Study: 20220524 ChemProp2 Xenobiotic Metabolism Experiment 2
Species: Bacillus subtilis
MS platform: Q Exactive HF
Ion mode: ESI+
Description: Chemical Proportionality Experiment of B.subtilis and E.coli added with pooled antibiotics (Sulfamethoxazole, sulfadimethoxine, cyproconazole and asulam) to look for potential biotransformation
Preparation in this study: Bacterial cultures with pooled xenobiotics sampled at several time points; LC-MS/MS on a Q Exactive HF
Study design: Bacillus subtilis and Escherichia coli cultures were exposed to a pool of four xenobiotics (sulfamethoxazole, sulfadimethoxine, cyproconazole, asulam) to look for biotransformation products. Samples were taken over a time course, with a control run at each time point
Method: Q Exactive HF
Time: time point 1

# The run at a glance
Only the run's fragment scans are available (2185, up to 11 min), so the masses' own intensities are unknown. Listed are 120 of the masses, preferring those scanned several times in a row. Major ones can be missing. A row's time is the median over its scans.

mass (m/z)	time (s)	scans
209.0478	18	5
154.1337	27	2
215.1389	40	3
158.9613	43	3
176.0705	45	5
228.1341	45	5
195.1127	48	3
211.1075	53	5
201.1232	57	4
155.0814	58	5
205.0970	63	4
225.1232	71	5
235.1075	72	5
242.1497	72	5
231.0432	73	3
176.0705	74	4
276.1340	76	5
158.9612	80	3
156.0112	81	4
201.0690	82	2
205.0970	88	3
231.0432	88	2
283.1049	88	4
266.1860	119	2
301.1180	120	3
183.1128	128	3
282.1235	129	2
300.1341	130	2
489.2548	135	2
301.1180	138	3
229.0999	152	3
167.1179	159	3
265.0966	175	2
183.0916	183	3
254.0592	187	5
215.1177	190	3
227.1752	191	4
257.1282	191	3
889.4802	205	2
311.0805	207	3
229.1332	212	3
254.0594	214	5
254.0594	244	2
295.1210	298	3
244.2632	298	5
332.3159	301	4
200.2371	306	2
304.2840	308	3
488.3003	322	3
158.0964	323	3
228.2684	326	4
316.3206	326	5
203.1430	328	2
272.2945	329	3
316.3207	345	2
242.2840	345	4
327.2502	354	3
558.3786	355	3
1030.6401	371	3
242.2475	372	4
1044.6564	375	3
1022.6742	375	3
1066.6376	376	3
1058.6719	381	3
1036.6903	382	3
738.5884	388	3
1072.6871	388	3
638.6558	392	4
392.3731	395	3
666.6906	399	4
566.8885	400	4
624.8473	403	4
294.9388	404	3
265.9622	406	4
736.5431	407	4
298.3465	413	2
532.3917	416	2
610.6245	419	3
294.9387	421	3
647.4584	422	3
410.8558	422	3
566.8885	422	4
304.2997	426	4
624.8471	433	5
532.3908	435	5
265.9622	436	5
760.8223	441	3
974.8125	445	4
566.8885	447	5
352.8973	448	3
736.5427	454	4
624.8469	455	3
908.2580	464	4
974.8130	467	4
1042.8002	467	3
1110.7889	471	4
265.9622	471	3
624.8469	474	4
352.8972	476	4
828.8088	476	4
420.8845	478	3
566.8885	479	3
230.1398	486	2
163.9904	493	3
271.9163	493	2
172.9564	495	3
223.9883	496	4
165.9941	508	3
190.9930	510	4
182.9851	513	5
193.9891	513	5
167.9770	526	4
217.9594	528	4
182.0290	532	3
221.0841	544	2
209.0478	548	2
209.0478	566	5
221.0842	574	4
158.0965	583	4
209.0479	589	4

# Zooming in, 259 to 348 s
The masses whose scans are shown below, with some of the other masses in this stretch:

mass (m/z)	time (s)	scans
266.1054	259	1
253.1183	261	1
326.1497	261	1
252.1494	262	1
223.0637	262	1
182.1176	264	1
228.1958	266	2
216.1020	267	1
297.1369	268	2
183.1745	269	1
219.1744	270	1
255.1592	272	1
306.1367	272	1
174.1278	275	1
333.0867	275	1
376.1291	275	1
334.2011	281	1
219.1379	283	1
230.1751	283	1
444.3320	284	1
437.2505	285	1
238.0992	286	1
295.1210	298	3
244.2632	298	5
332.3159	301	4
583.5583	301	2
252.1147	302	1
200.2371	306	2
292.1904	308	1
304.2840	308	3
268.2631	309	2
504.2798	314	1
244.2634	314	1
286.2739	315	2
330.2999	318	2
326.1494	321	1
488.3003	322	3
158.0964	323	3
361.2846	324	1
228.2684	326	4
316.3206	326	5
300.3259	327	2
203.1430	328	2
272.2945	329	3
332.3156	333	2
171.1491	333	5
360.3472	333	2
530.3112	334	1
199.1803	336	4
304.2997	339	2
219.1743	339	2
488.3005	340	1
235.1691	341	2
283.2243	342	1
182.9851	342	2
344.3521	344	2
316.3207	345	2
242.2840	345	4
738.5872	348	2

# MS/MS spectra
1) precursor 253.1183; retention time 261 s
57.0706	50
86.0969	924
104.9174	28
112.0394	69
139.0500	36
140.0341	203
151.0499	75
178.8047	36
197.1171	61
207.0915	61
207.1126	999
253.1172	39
C12H17N2O4+; most likely C12H16N2O4 as [M+H]+. No structure assigned. (p = 0.99). Likely class: Carboxylic acids and derivatives.
Fragment ions: 57.0706 = C4H9+; 86.0969 = C5H12N+; 112.0394 = C5H6NO2+; 140.0341 = C6H6NO3+; 151.0499 = C7H7N2O2+; 197.1171 = C11H17O3+ (CN2O lost); 207.1126 = C11H15N2O2+ (CH2O2 lost); 253.1172 = C12H17N2O4+ precursor
Possible structures for C12H16N2O4 [M+H]+ (probability): CCC(C)C(NC(=O)c1ncccc1O)C(=O)O (16%); something else (84%)

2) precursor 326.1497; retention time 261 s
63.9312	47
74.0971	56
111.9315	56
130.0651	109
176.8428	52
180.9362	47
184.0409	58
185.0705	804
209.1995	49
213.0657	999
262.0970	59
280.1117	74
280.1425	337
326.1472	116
C18H20N3O3+; most likely C18H19N3O3 as [M+H]+. No structure assigned. (p = 0.93).
Fragment ions: 74.0971 = C4H12N+; 130.0651 = C9H8N+; 185.0705 = C11H9N2O+; 213.0657 = C12H9N2O2+; 262.0970 = C16H12N3O+; 326.1472 = C18H20N3O3+ precursor

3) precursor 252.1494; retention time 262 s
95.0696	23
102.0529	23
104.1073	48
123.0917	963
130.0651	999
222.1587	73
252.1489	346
C16H18N3+; most likely C16H17N3 as [M+H]+. No structure assigned. (p = 0.79).
Fragment ions: 123.0917 = C7H11N2+; 130.0651 = C9H8N+; 252.1489 = C16H18N3+ precursor

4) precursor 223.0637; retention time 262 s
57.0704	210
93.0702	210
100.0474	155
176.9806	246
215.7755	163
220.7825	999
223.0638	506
Fragments with one fitting formula: 93.0702 C7H9+, 57.0704 C4H9+.

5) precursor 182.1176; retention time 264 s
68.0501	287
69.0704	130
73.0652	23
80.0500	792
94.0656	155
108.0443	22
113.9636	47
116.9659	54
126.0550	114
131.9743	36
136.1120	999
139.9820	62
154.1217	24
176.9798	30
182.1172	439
C10H16NO2+; most likely C10H15NO2 as [M+H]+. No structure assigned. (p = 0.97).
Fragment ions: 68.0501 = C4H6N+; 69.0704 = C5H9+; 80.0500 = C5H6N+; 94.0656 = C6H8N+ (C4H8O2 lost); 126.0550 = C6H8NO2+ (C4H8 lost); 136.1120 = C9H14N+ (CH2O2 lost); 182.1172 = C10H16NO2+ precursor
Possible structures for C10H15NO2 [M+H]+ (probability): 4-methyl-2-(1h-pyrrol-1-yl)pentanoic acid, CC(C)CC(C(=O)O)n1cccc1 (24%); 3-methyl-2-pyrrol-1-ylpentanoic acid, CCC(C)C(C(=O)O)n1cccc1 (6%); something else (70%)

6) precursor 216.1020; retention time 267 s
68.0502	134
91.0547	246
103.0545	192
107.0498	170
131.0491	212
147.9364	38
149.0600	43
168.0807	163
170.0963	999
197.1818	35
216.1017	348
Putatively 3-phenyl-2-pyrrolylpropanoic acid (C13H13NO2, [M+H]+): c1ccc(CC(C(=O)O)n2cccc2)cc1.
Fragment ions: 68.0502 = C4H6N+; 91.0547 = C7H7+ benzyl/tropylium; 103.0545 = C8H7+; 107.0498 = C7H7O+; 131.0491 = C9H7O+ (C4H7NO lost); 149.0600 = C9H9O2+ (C4H5N lost); 168.0807 = C12H10N+ (CH4O2 lost); 170.0963 = C12H12N+ (CH2O2 lost); 216.1017 = C13H14NO2+ precursor

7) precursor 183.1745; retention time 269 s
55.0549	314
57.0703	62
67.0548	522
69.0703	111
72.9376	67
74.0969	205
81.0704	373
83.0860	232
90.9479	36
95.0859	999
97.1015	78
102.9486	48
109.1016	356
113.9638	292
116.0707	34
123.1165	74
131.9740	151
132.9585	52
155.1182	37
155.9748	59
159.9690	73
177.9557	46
The ion is C12H23O+. (p = 1.00).
Fragment ions: 55.0549 = C4H7+; 57.0703 = C4H9+; 67.0548 = C5H7+; 69.0703 = C5H9+; 81.0704 = C6H9+; 83.0860 = C6H11+; 95.0859 = C7H11+ (C5H12O lost); 97.1015 = C7H13+ (C5H10O lost); 109.1016 = C8H13+ (C4H10O lost); 123.1165 = C9H15+ (C3H8O lost)

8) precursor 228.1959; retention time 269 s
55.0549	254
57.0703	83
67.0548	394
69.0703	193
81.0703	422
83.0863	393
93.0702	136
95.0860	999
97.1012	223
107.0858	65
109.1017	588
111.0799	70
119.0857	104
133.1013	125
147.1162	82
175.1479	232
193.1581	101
The ion is C13H26NO2+. (p = 1.00).
Fragment ions: 55.0549 = C4H7+; 57.0703 = C4H9+; 67.0548 = C5H7+; 69.0703 = C5H9+; 81.0703 = C6H9+; 83.0863 = C6H11+; 93.0702 = C7H9+; 95.0860 = C7H11+; 97.1012 = C7H13+; 107.0858 = C8H11+; 109.1017 = C8H13+; 111.0799 = C7H11O+; 119.0857 = C9H11+; 133.1013 = C10H13+; 147.1162 = C11H15+; 175.1479 = C13H19+ (2 H2O + NH3 lost); 193.1581 = C13H21O+ (H2O + NH3 lost)

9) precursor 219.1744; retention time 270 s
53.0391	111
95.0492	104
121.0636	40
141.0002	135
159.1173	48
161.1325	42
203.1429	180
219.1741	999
C15H23O+; most likely C15H22O as [M+H]+. No structure assigned. (p = 0.85).
Fragment ions: 53.0391 = C4H5+; 95.0492 = C6H7O+; 159.1173 = C12H15+ (C3H8O lost); 161.1325 = C12H17+ (C3H6O lost); 203.1429 = C14H19O+ (CH4 lost); 219.1741 = C15H23O+ precursor

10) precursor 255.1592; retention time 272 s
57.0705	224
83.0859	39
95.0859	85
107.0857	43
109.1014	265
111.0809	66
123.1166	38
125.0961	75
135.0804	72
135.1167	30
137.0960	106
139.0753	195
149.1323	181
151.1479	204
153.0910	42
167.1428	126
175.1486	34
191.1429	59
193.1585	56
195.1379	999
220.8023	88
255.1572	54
C14H23O4+; most likely C14H22O4 as [M+H]+. No structure assigned. (p = 0.91).
Fragment ions: 57.0705 = C4H9+; 95.0859 = C7H11+; 107.0857 = C8H11+; 109.1014 = C8H13+; 111.0809 = C7H11O+; 125.0961 = C8H13O+; 135.0804 = C9H11O+; 137.0960 = C9H13O+; 139.0753 = C8H11O2+; 149.1323 = C11H17+; 151.1479 = C11H19+; 153.0910 = C9H13O2+; 167.1428 = C11H19O+ (C3H4O3 lost); 191.1429 = C13H19O+ (CH2O2 + H2O lost); 193.1585 = C13H21O+ (CH2O3 lost); 195.1379 = C12H19O2+ (C2H4O2 lost); 255.1572 = C14H23O4+ precursor

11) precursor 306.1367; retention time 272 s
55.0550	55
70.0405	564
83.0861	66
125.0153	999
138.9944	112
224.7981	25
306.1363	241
C16H21ClN3O+; most likely C16H20ClN3O as [M+H]+. No structure assigned. (p = 1.00).
Fragment ions: 55.0550 = C4H7+; 83.0861 = C6H11+; 125.0153 = C7H6Cl+; 138.9944 = C7H4ClO+; 306.1363 = C16H21ClN3O+ precursor
Possible structures for C16H20ClN3O [M+H]+ (probability): CC(C)(C1CC1)C(O)(Cn1cncn1)c1ccc(Cl)cc1 (20%); something else (80%)

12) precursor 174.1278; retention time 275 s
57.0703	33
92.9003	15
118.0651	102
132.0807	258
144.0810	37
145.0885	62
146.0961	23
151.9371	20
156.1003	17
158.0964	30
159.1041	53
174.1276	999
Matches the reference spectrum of 2,2,4-Trimethyl-1,2-dihydroquinoline. Formula C12H15N, ion [M+H]+, structure CC1=CC(C)(C)Nc2ccccc21.
Fragment ions: 118.0651 = C8H8N+ (C4H8 lost); 132.0807 = C9H10N+ (C3H6 lost); 144.0810 = C10H10N+ (C2H6 lost); 145.0885 = C10H11N+•; 158.0964 = C11H12N+ (CH4 lost); 159.1041 = C11H13N+•; 174.1276 = C12H16N+ precursor

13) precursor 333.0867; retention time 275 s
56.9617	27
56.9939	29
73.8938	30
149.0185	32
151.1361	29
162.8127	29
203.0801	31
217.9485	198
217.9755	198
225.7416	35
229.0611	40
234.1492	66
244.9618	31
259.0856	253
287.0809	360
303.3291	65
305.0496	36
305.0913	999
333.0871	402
Losses from the precursor: CO to 305.0913, CH2O2 to 287.0809, C2H2O3 to 259.0856. Formula candidates: C19H13N2O4+ 0.58. The first would be C19H12N2O4 as [M+H]+. Under C19H13N2O4+: peaks explained: 305.0913 C18H13N2O3+, 287.0809 C18H11N2O2+, 229.0611 C12H9N2O3+.

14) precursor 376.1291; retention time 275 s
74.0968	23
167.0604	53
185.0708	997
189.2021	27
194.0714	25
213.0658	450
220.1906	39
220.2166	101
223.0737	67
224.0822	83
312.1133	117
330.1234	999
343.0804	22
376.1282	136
C21H18N3O4+; most likely C21H17N3O4 as [M+H]+. No structure assigned. (p = 0.99).
Fragment ions: 167.0604 = C11H7N2+; 185.0708 = C11H9N2O+; 213.0658 = C12H9N2O2+; 224.0822 = C13H10N3O+; 312.1133 = C20H14N3O+ (CH2O2 + H2O lost); 330.1234 = C20H16N3O2+ (CH2O2 lost); 376.1282 = C21H18N3O4+ precursor
Possible structures for C21H17N3O4 [M+H]+ (probability): O=C(NC(Cc1ccc(O)cc1)C(=O)O)c1nccc2c1[nH]c1ccccc12 (in silico) (16%); O=C(NC(Cc1ccc(O)cc1)C(=O)O)c1cc2c(cn1)[nH]c1ccccc12 (11%); something else (73%)

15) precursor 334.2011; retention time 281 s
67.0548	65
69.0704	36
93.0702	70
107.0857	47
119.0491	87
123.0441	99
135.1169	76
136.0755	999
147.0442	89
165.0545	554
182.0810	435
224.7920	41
C19H28NO4+; most likely C19H27NO4 as [M+H]+. No structure assigned. (p = 0.98). Likely class: Carboxylic acids and derivatives.
Fragment ions: 67.0548 = C5H7+; 93.0702 = C7H9+; 107.0857 = C8H11+; 119.0491 = C8H7O+; 123.0441 = C7H7O2+; 135.1169 = C10H15+; 136.0755 = C8H10NO+; 147.0442 = C9H7O2+; 165.0545 = C9H9O3+; 182.0810 = C9H12NO3+

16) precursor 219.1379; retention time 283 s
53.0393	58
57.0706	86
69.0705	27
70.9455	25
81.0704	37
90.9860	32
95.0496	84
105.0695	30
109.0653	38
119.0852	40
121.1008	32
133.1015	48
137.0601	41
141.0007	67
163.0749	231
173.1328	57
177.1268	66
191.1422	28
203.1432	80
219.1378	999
The ion is C14H19O2+. (p = 0.99).
Fragment ions: 53.0393 = C4H5+; 57.0706 = C4H9+; 69.0705 = C5H9+; 81.0704 = C6H9+; 95.0496 = C6H7O+; 105.0695 = C8H9+; 109.0653 = C7H9O+; 119.0852 = C9H11+; 121.1008 = C9H13+ (C5H6O2 lost); 133.1015 = C10H13+ (C4H6O2 lost); 137.0601 = C8H9O2+ (C6H10 lost); 163.0749 = C10H11O2+ (C4H8 lost); 173.1328 = C13H17+ (CH2O2 lost); 177.1268 = C12H17O+ (C2H2O lost); 191.1422 = C13H19O+ (CO lost); 219.1378 = C14H19O2+ precursor

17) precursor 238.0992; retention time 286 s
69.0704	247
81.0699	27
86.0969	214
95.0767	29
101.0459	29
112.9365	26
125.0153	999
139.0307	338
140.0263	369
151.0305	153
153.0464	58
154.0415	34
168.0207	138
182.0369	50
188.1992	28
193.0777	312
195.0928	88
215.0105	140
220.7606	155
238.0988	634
The ion is C13H17ClNO+. (p = 0.96).
Fragment ions: 69.0704 = C5H9+; 86.0969 = C5H12N+; 125.0153 = C7H6Cl+; 139.0307 = C8H8Cl+ (C5H9NO lost); 140.0263 = C7H7ClN+ (C6H10O lost); 151.0305 = C9H8Cl+ (C4H9NO lost); 153.0464 = C9H10Cl+ (C4H7NO lost); 168.0207 = C8H7ClNO+ (C5H10 lost); 182.0369 = C9H9ClNO+ (C4H8 lost); 193.0777 = C12H14Cl+ (CH3NO lost); 195.0928 = C12H16Cl+ (HNCO lost); 238.0988 = C13H17ClNO+ precursor

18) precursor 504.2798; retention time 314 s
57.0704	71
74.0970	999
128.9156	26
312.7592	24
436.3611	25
Fragments with one fitting formula: 74.0970 C4H12N+, 57.0704 C4H9+. Formula candidates: C24H42NO10+ 0.63.

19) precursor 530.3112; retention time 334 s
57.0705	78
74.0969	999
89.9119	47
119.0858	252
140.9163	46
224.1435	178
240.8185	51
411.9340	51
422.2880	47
Formula candidates: C30H44NO7+ 0.64. Under C30H44NO7+: fragments: 224.1435 C16H18N+, 119.0858 C9H11+, 74.0969 C4H12N+, 57.0705 C4H9+.

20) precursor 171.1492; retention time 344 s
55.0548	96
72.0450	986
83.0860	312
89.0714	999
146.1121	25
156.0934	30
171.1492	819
C9H19N2O+; most likely C9H18N2O as [M+H]+. No structure assigned. (p = 0.90).
Fragment ions: 55.0548 = C4H7+; 72.0450 = C3H6NO+ (C6H13N lost); 83.0860 = C6H11+ (C3H8N2O lost); 89.0714 = C3H9N2O+ (C6H10 lost); 171.1492 = C9H19N2O+ precursor
Possible structures for C9H18N2O [M+H]+ (probability): 3-Cyclohexyl-1,1-dimethylurea, CN(C)C(=O)NC1CCCCC1 (28%); something else (72%)

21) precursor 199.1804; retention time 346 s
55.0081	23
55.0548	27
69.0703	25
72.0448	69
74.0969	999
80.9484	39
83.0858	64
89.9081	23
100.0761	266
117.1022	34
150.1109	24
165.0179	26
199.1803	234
C11H23N2O+; most likely C11H22N2O as [M+H]+. No structure assigned. (p = 0.96). Likely class: Organic carbonic acids and derivatives.
Fragment ions: 72.0448 = C3H6NO+; 74.0969 = C4H12N+; 83.0858 = C6H11+; 100.0761 = C5H10NO+ (C6H13N lost); 199.1803 = C11H23N2O+ precursor
Possible structures for C11H22N2O [M+H]+ (probability): 3-cyclohexyl-1,1-diethylurea, CCN(CC)C(=O)NC1CCCCC1 (20%); something else (80%)

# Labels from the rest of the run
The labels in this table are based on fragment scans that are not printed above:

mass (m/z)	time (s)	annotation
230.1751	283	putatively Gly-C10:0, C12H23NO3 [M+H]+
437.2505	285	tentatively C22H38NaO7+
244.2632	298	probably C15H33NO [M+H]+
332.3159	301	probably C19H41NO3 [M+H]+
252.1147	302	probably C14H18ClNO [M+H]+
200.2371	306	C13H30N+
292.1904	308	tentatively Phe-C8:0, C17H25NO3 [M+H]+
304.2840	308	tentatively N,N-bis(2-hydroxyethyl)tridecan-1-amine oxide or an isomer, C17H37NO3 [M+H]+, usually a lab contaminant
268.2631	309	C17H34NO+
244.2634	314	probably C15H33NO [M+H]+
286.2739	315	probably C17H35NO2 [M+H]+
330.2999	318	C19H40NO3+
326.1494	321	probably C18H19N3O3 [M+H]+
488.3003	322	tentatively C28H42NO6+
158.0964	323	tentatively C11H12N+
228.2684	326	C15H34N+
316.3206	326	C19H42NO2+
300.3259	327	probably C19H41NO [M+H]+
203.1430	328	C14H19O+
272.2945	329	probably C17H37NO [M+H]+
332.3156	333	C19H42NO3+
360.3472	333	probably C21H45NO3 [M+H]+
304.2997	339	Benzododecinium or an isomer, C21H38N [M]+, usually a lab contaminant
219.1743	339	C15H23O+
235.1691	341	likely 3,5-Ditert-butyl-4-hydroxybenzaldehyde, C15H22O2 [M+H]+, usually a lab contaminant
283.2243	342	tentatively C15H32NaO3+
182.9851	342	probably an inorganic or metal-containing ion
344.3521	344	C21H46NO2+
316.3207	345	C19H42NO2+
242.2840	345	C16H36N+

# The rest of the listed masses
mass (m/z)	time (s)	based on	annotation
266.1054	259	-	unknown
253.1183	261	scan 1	probably C12H16N2O4 [M+H]+
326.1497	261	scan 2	probably C18H19N3O3 [M+H]+
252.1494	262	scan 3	probably C16H17N3 [M+H]+
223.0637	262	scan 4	unknown
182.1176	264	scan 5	probably C10H15NO2 [M+H]+
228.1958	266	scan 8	C13H26NO2+
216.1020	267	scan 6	putatively 3-phenyl-2-pyrrolylpropanoic acid, C13H13NO2 [M+H]+
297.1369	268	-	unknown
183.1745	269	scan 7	C12H23O+
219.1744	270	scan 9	probably C15H22O [M+H]+
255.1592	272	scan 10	probably C14H22O4 [M+H]+
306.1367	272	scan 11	probably C16H20ClN3O [M+H]+
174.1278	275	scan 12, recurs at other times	putatively 2,2,4-Trimethyl-1,2-dihydroquinoline, C12H15N [M+H]+, usually a lab contaminant (perhaps background, or a peak's tail)
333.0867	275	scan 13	unknown
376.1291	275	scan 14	probably C21H17N3O4 [M+H]+
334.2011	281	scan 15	probably C19H27NO4 [M+H]+
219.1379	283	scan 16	C14H19O2+
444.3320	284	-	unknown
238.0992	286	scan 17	C13H17ClNO+
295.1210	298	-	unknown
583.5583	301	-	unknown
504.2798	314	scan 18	unknown
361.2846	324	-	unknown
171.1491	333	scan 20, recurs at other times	probably C9H18N2O [M+H]+ (perhaps background, or a peak's tail)
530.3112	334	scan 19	unknown
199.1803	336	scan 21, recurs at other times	probably C11H22N2O [M+H]+ (perhaps background, or a peak's tail)
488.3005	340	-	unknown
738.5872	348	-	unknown